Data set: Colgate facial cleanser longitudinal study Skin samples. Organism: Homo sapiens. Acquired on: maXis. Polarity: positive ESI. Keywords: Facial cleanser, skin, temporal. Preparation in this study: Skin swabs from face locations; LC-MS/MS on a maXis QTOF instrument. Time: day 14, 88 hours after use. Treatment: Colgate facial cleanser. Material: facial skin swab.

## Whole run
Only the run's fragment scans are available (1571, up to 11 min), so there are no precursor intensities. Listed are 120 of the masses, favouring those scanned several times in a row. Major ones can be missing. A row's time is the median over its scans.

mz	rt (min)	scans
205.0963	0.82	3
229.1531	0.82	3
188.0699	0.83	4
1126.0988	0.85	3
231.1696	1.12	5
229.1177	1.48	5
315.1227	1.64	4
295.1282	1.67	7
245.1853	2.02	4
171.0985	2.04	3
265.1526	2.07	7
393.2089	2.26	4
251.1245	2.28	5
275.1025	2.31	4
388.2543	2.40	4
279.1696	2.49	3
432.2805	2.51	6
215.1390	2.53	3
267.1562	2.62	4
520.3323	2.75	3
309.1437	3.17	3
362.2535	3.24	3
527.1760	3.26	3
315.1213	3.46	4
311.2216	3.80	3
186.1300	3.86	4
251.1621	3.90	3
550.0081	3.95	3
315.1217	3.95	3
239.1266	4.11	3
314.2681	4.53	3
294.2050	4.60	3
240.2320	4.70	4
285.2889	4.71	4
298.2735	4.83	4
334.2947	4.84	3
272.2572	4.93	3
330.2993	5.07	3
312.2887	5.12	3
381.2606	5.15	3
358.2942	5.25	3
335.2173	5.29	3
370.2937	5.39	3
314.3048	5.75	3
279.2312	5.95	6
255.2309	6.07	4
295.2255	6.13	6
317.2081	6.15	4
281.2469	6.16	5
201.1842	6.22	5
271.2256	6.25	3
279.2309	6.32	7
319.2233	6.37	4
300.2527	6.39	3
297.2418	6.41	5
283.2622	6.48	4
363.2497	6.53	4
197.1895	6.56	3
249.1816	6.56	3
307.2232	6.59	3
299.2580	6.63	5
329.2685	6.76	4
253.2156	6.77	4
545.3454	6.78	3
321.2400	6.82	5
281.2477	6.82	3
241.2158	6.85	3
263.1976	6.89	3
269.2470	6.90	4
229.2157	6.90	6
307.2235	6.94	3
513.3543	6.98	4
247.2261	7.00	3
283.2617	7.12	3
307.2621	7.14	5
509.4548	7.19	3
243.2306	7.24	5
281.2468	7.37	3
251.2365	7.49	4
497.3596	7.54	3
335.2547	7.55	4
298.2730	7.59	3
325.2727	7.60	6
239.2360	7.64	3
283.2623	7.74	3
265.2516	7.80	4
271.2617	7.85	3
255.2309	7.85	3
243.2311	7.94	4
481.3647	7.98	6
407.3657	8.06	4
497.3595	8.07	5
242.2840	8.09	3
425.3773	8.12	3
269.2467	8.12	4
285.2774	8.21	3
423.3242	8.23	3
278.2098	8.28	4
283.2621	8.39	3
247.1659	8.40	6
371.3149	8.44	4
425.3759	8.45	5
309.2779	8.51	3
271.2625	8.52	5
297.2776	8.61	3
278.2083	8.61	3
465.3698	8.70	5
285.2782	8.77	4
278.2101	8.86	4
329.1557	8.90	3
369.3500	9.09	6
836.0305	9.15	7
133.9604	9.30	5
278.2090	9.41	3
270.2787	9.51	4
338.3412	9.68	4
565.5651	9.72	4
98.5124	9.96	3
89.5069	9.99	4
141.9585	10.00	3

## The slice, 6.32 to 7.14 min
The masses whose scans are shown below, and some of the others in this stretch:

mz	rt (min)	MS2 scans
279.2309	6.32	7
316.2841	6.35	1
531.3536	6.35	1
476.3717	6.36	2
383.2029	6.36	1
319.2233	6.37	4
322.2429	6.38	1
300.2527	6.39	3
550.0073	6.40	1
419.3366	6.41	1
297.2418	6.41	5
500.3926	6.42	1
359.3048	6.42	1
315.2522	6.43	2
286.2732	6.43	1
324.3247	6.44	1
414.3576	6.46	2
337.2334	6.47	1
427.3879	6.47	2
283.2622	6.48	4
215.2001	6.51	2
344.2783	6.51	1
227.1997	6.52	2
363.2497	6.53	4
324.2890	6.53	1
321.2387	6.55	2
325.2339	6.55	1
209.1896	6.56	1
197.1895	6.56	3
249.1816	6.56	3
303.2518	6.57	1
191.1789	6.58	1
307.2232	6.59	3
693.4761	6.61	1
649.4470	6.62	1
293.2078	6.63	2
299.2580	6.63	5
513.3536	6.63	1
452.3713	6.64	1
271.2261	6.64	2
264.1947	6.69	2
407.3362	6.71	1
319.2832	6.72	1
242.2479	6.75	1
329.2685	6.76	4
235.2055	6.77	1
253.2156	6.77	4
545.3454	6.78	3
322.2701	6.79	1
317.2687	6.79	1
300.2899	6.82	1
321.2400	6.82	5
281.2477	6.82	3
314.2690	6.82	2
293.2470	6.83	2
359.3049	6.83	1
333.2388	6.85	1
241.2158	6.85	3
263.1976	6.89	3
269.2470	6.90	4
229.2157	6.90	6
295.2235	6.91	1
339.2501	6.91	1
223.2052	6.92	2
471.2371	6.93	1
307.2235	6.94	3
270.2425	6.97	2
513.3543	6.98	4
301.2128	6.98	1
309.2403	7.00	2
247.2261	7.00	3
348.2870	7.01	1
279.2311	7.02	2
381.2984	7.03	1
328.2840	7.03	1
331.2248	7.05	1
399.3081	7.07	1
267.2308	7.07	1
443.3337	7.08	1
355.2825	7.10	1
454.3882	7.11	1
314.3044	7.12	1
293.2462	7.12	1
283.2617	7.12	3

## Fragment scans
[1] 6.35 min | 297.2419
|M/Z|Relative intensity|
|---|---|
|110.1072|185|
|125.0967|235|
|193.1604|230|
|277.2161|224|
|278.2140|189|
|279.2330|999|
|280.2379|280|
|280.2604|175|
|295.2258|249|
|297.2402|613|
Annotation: Ion formula C18H33O3+; adduct and structure open.

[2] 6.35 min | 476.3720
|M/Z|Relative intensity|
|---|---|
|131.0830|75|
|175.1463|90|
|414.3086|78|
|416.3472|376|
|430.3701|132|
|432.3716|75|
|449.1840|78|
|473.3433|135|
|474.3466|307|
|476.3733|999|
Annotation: Best ion formula, uncertain: C29H50NO4+.

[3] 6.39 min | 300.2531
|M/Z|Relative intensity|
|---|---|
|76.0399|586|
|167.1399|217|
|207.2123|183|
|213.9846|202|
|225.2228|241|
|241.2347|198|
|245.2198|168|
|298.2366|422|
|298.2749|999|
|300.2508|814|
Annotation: Likely formula C17H33NO3 ([M+H]+, ion C17H34NO3+). Some main peaks are unassigned, so the spectrum may be mixed.

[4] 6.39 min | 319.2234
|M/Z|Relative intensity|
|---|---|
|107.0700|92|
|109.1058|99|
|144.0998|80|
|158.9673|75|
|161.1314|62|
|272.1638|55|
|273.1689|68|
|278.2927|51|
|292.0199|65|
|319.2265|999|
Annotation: Best ion formula, uncertain: C18H32NaO3+. A better scan would help confirm this.

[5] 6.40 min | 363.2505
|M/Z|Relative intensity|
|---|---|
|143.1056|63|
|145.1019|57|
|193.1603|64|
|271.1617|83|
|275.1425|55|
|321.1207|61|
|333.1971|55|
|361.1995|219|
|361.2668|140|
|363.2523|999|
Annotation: Best ion formula, uncertain: C22H35O4+. A better scan would help confirm this.

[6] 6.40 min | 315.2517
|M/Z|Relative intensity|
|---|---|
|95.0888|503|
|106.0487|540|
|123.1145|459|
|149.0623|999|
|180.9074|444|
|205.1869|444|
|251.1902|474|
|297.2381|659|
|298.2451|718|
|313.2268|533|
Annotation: Best ion formula, uncertain: C18H35O4+. Some main peaks are unassigned, so the spectrum may be mixed.

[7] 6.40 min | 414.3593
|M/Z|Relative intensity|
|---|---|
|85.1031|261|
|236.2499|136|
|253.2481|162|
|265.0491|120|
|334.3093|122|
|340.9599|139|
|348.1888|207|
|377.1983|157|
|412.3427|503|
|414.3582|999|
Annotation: Best ion formula, uncertain: C24H48NO4+. A better scan would help confirm this.

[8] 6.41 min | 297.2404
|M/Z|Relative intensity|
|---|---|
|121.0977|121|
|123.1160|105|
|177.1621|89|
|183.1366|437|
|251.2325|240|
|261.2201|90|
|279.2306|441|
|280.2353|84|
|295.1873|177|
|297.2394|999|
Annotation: Ion formula C18H33O3+; adduct and structure open. A better scan would help confirm this.

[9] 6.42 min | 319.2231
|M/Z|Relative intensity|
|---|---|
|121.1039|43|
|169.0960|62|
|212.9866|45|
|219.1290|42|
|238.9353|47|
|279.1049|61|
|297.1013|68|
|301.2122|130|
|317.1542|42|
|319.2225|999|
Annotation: Best ion formula, uncertain: C18H32NaO3+. A better scan would help confirm this.

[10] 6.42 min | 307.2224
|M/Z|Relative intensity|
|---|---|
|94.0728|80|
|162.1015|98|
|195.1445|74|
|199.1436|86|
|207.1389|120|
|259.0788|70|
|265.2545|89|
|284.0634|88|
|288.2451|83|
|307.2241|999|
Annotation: Ion formula C17H32NaO3+; adduct and structure open. This ion alone may not settle the call.

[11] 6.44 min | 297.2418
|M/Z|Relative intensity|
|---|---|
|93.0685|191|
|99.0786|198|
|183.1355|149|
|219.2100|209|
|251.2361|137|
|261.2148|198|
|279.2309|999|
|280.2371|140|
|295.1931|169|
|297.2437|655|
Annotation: Ion formula C18H33O3+; adduct and structure open.

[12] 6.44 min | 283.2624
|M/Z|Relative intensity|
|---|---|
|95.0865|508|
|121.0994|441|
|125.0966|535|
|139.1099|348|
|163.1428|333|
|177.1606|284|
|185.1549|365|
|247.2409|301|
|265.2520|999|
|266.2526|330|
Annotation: Mass differences fit H2O to 265.2520, 2 H2O to 247.2409. Formula candidates: C18H35O2+ 0.84. Top candidate: [M+H]+ of C18H34O2. If C18H35O2+: fragments: 265.2520 C18H33O+, 247.2409 C18H31+, 125.0966 C8H13O+, 95.0865 C7H11+. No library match.

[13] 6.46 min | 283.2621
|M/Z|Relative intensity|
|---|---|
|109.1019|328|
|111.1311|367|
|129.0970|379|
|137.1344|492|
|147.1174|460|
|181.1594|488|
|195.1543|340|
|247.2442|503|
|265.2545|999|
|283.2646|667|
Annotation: Ion formula C18H35O2+; adduct and structure open. Some main peaks are unassigned, so the spectrum may be mixed.

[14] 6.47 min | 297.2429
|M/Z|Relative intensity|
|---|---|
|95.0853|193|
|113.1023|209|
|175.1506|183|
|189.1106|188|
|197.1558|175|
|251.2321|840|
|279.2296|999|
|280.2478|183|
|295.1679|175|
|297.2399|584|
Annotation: Ion formula C18H33O3+; adduct and structure open. Some main peaks are unassigned, so the spectrum may be mixed.

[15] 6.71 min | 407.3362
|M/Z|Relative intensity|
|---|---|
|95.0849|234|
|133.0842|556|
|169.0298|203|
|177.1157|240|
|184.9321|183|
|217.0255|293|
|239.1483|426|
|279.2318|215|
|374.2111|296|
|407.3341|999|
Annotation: Best ion formula, uncertain: C22H47O6+. Some main peaks are unassigned, so the spectrum may be mixed.

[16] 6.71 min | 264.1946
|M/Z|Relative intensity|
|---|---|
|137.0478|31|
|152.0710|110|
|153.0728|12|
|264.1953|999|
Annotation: Likely formula C16H25NO2 ([M+H]+, ion C16H26NO2+). (p = 0.86). Likely class: Benzene and substituted derivatives.
Fragment ions: 152.0710 C8H10NO2+ loss of C8H16; 264.1953 precursor
Chance of each structure for C16H25NO2 [M+H]+: 2-ethylhexyl 4-(methylamino)benzoate, CCCCC(CC)COC(=O)c1ccc(NC)cc1: 12%; octyl 4-(methylamino)benzoate, CCCCCCCCOC(=O)c1ccc(NC)cc1 (in silico): 3%; none of these: 85%

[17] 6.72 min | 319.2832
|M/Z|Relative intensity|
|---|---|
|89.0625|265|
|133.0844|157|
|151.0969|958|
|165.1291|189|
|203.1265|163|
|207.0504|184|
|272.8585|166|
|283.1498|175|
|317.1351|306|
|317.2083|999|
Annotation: Likely formula C18H38O4 ([M+H]+, ion C18H39O4+). Some main peaks are unassigned, so the spectrum may be mixed.

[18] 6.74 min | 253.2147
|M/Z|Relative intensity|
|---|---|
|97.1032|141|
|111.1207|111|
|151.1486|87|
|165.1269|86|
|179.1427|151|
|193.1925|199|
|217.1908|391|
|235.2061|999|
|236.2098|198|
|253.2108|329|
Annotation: Ion formula C16H29O2+; adduct and structure open. A better scan would help confirm this. (p = 0.98).
Fragment ions: 151.1486 C11H19+ loss of C5H10O2; 165.1269 C11H17O+ loss of C5H12O; 179.1427 C12H19O+ loss of C4H10O; 235.2061 C16H27O+ loss of H2O

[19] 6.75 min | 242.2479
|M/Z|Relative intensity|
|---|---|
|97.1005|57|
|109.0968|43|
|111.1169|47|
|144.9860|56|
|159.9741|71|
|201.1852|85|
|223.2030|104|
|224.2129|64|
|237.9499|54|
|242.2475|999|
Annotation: Best ion formula, uncertain: C15H32NO+. A better scan would help confirm this.

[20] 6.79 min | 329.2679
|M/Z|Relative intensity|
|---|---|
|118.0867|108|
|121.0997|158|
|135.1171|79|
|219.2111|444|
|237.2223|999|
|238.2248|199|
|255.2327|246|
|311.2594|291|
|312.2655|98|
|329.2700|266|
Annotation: Likely the lipid MG 16:1 (C19H36O4, [M+H]+). (p = 0.77).
Fragment ions: 121.0997 C9H13+; 135.1171 C10H15+; 219.2111 C16H27+; 237.2223 C16H29O+ loss of C3H8O3; 255.2327 C16H31O2+ loss of C3H6O2; 311.2594 C19H35O3+ loss of H2O; 329.2700 precursor

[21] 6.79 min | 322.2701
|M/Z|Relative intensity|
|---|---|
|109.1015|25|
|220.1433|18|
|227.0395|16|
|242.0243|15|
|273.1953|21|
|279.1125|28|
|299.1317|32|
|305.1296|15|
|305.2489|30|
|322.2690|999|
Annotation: Ion formula C18H37NNaO2+; adduct and structure open. This ion alone may not settle the call.

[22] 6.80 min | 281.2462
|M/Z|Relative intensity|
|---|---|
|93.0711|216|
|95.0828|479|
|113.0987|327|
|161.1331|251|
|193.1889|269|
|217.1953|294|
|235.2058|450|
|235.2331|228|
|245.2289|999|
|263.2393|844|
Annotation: Mass differences fit C2H6O to 235.2058. No confident formula. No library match.

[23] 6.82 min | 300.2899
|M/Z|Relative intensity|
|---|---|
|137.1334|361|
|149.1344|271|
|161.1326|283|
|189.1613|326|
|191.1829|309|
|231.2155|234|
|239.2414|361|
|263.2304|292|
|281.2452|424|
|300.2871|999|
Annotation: Best ion formula, uncertain: C18H38NO2+.

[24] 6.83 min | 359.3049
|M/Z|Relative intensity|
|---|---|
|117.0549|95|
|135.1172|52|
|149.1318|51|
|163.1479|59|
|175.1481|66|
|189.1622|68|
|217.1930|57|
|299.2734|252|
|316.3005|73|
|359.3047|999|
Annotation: Likely formula C23H38N2O ([M+H]+, ion C23H39N2O+). (p = 0.82).
Fragment ions: 135.1172 C10H15+; 149.1318 C11H17+; 163.1479 C12H19+ loss of C11H20N2O; 175.1481 C13H19+ loss of C10H20N2O; 189.1622 C14H21+ loss of C9H18N2O; 217.1930 C16H25+ loss of C7H14N2O; 299.2734 C22H35+ loss of CH4N2O; 316.3005 C22H38N+ loss of HNCO; 359.3047 precursor

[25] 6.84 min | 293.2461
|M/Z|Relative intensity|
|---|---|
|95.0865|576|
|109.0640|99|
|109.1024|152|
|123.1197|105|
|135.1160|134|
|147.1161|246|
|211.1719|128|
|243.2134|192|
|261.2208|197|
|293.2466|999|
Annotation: Ion formula C19H33O2+; adduct and structure open.

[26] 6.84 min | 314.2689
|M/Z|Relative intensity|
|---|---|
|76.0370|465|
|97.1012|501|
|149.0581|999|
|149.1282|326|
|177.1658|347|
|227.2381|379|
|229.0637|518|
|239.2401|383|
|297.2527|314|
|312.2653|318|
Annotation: Best ion formula, uncertain: C18H36NO3+. Some main peaks are unassigned, so the spectrum may be mixed.

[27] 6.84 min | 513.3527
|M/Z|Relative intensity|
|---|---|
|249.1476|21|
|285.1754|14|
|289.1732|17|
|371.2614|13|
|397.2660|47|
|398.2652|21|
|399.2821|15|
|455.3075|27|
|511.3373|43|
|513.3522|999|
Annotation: Best ion formula, uncertain: C30H50NaO5+. A better scan would help confirm this.

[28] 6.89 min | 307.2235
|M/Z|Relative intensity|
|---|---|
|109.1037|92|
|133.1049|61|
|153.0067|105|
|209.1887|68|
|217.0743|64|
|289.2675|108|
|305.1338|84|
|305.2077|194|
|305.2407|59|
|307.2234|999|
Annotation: Best ion formula, uncertain: C19H31O3+. A better scan would help confirm this.

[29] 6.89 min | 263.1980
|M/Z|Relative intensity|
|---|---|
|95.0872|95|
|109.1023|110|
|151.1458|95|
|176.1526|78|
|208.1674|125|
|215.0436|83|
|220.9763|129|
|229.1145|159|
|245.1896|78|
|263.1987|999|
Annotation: Best ion formula, uncertain: C15H28NaO2+. A better scan would help confirm this.

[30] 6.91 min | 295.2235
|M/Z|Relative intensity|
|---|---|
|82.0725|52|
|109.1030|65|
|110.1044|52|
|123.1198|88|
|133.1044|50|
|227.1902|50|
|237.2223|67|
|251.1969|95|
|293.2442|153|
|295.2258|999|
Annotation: Best ion formula, uncertain: C18H31O3+. A better scan would help confirm this.

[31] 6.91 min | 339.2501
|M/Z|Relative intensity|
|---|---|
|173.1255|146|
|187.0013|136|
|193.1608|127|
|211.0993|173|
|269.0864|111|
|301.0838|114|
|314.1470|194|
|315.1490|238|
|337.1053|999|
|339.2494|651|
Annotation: Best ion formula, uncertain: C20H35O4+. A better scan would help confirm this. Some main peaks are unassigned, so the spectrum may be mixed.

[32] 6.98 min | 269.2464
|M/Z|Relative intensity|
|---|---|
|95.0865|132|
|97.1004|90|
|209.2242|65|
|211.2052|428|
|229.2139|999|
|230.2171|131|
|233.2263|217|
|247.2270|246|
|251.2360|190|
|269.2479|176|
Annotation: Ion formula C17H33O2+; adduct and structure open. Some main peaks are unassigned, so the spectrum may be mixed.

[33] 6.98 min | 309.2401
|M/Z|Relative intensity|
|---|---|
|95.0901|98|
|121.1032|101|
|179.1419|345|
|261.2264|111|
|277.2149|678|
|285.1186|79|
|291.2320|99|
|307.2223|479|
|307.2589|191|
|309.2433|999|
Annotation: Best ion formula, uncertain: C19H33O3+.

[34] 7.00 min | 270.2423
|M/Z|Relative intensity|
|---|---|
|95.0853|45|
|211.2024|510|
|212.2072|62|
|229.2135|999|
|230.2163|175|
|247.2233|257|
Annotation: Ion formula C16H32NO2+; adduct and structure open. A better scan would help confirm this. Some main peaks are unassigned, so the spectrum may be mixed.

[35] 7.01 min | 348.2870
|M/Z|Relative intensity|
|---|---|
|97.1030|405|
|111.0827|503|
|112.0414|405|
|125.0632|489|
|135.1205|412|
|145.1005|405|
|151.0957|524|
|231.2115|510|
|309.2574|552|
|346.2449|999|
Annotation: Best ion formula, uncertain: C22H38NO2+. A better scan would help confirm this.

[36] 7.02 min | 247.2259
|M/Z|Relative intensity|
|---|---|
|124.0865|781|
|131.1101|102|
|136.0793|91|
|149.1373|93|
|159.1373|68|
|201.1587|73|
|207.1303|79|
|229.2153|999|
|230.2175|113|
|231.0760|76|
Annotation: Best ion formula, uncertain: C14H31O3+. A better scan would help confirm this. (p = 0.87).
Fragment ions: 159.1373 C9H19O2+ loss of C5H12O; 229.2153 C14H29O2+ loss of H2O

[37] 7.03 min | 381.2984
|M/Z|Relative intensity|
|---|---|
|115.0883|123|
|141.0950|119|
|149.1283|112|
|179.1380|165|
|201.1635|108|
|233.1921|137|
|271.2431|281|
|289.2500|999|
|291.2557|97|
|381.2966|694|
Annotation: Best ion formula, uncertain: C23H41O4+. (p = 0.78).
Fragment ions: 201.1635 C15H21+; 271.2431 C20H31+; 289.2500 C20H33O+ loss of C3H8O3; 381.2966 precursor
Chance of each structure for C23H40O4 [M+H]+: CC(CCC1(C)C2=CCCC(C)(C)C2CCC1C)CC(=O)OC(CO)CO: 12%; austrodorin, CC(CCC1(C)C2=CCCC(C)(C)C2CCC1C)CC(=O)OCC(O)CO: 5%; none of these: 83%

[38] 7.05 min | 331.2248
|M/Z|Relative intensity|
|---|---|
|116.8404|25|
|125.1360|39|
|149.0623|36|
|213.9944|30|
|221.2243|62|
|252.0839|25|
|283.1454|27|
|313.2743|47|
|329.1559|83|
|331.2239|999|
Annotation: Best ion formula, uncertain: C19H32NaO3+. This ion alone may not settle the call.

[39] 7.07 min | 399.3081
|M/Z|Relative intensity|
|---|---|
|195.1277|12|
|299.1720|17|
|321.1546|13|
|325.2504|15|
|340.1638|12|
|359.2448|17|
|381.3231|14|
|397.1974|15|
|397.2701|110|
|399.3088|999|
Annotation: Ion formula C21H44NaO5+; adduct and structure open. This ion alone may not settle the call.

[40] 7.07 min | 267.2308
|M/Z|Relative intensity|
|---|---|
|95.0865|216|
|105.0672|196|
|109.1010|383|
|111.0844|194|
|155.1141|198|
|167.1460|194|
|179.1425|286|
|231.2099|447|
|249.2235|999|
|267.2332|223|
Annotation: Ion formula C17H31O2+; adduct and structure open.

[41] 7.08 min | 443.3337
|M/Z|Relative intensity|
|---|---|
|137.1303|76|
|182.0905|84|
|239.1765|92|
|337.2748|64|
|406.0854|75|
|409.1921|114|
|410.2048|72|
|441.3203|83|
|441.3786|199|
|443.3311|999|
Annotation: Ion formula C23H48NaO6+; adduct and structure open. This ion alone may not settle the call.

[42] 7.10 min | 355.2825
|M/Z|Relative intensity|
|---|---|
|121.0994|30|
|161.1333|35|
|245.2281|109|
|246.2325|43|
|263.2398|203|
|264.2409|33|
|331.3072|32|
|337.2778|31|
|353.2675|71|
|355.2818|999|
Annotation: Best ion formula, uncertain: C21H39O4+.

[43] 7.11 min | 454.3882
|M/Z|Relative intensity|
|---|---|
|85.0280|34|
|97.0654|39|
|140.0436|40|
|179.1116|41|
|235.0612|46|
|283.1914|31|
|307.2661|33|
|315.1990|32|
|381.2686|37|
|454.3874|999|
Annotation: Best ion formula, uncertain: C27H52NO4+. A better scan would help confirm this.

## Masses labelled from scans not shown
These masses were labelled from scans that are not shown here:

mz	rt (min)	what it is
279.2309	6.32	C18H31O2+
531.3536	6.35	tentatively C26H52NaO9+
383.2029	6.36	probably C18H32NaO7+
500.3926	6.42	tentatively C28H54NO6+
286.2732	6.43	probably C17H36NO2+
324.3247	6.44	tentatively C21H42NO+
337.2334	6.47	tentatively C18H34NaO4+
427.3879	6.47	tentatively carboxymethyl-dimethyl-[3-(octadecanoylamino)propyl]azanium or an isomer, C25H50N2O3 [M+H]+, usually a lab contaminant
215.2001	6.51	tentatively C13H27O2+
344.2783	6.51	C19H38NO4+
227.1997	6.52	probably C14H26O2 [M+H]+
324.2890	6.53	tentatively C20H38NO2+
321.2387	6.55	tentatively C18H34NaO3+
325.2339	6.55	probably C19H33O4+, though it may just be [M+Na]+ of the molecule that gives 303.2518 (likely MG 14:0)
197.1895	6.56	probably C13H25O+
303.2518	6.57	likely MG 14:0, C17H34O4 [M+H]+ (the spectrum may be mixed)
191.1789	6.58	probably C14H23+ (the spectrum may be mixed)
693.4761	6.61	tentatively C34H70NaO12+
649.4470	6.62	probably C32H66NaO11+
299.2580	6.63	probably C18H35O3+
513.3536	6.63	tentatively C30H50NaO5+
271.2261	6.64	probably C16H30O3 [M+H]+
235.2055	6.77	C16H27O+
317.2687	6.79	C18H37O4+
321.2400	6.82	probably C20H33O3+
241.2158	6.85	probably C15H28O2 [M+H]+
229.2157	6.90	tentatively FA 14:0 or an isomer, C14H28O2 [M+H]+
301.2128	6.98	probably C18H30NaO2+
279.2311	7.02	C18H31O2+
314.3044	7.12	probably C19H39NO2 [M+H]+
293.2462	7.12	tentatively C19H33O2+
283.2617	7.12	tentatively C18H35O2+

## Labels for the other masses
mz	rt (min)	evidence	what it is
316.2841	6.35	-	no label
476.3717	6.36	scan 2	tentatively C29H50NO4+
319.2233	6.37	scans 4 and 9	tentatively C18H32NaO3+
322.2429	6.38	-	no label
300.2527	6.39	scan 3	probably C17H33NO3 [M+H]+ (the spectrum may be mixed)
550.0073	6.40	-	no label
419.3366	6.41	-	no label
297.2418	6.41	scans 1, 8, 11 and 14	probably C18H33O3+
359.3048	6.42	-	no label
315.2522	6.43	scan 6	tentatively C18H35O4+ (the spectrum may be mixed)
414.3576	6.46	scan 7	tentatively C24H48NO4+
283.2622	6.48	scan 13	probably C18H35O2+ (the spectrum may be mixed)
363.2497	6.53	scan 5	tentatively C22H35O4+
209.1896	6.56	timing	probably [M+H-H2O]+ of the molecule that gives 227.1997 (C14H26O2)
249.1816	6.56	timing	probably [M+Na]+ of the molecule that gives 227.1997 (C14H26O2)
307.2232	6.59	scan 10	probably C17H32NaO3+
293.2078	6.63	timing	probably [M+Na]+ of the molecule that gives 271.2261 (C16H30O3)
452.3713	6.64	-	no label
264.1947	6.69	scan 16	probably C16H25NO2 [M+H]+
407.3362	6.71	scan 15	tentatively C22H47O6+ (the spectrum may be mixed)
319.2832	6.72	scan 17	probably C18H38O4 [M+H]+ (the spectrum may be mixed)
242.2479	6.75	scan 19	tentatively C15H32NO+
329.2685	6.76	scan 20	likely MG 16:1, C19H36O4 [M+H]+
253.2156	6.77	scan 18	probably C16H29O2+
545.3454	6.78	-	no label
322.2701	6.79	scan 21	probably C18H37NNaO2+
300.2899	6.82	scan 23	tentatively C18H38NO2+
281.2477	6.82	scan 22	no label
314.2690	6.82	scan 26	tentatively C18H36NO3+ (the spectrum may be mixed)
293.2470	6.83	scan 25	probably C19H33O2+
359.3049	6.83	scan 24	probably C23H38N2O [M+H]+
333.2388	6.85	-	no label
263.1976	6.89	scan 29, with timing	probably [M+Na]+ of the molecule that gives 241.2158 (C15H28O2)
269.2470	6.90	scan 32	probably C17H33O2+ (the spectrum may be mixed)
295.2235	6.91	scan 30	tentatively C18H31O3+
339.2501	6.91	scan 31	tentatively C20H35O4+ (the spectrum may be mixed)
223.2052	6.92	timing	probably [M+H-H2O]+ of the molecule that gives 241.2158 (C15H28O2)
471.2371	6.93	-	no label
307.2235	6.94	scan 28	tentatively C19H31O3+
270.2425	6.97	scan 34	probably C16H32NO2+ (the spectrum may be mixed)
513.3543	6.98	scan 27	tentatively C30H50NaO5+
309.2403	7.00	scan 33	tentatively C19H33O3+
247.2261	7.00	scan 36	tentatively C14H31O3+
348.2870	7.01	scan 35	tentatively C22H38NO2+
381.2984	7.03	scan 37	tentatively C23H41O4+
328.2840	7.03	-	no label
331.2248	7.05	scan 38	tentatively C19H32NaO3+
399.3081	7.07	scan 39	probably C21H44NaO5+
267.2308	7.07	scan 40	probably C17H31O2+
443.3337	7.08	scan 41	probably C23H48NaO6+
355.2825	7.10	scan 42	tentatively C21H39O4+
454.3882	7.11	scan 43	tentatively C27H52NO4+

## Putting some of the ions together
- At 6.52 min, 3 masses probably come from one molecule, C14H26O2: 227.1997 [M+H]+, 249.1816 [M+Na]+ and 209.1896 [M+H-H2O]+.
- At 6.64 min, 2 masses probably come from one molecule, C16H30O3: 271.2261 [M+H]+ and 293.2078 [M+Na]+.
- At 6.85 min, 3 masses probably come from one molecule, C15H28O2: 241.2158 [M+H]+, 263.1976 [M+Na]+ and 223.2052 [M+H-H2O]+.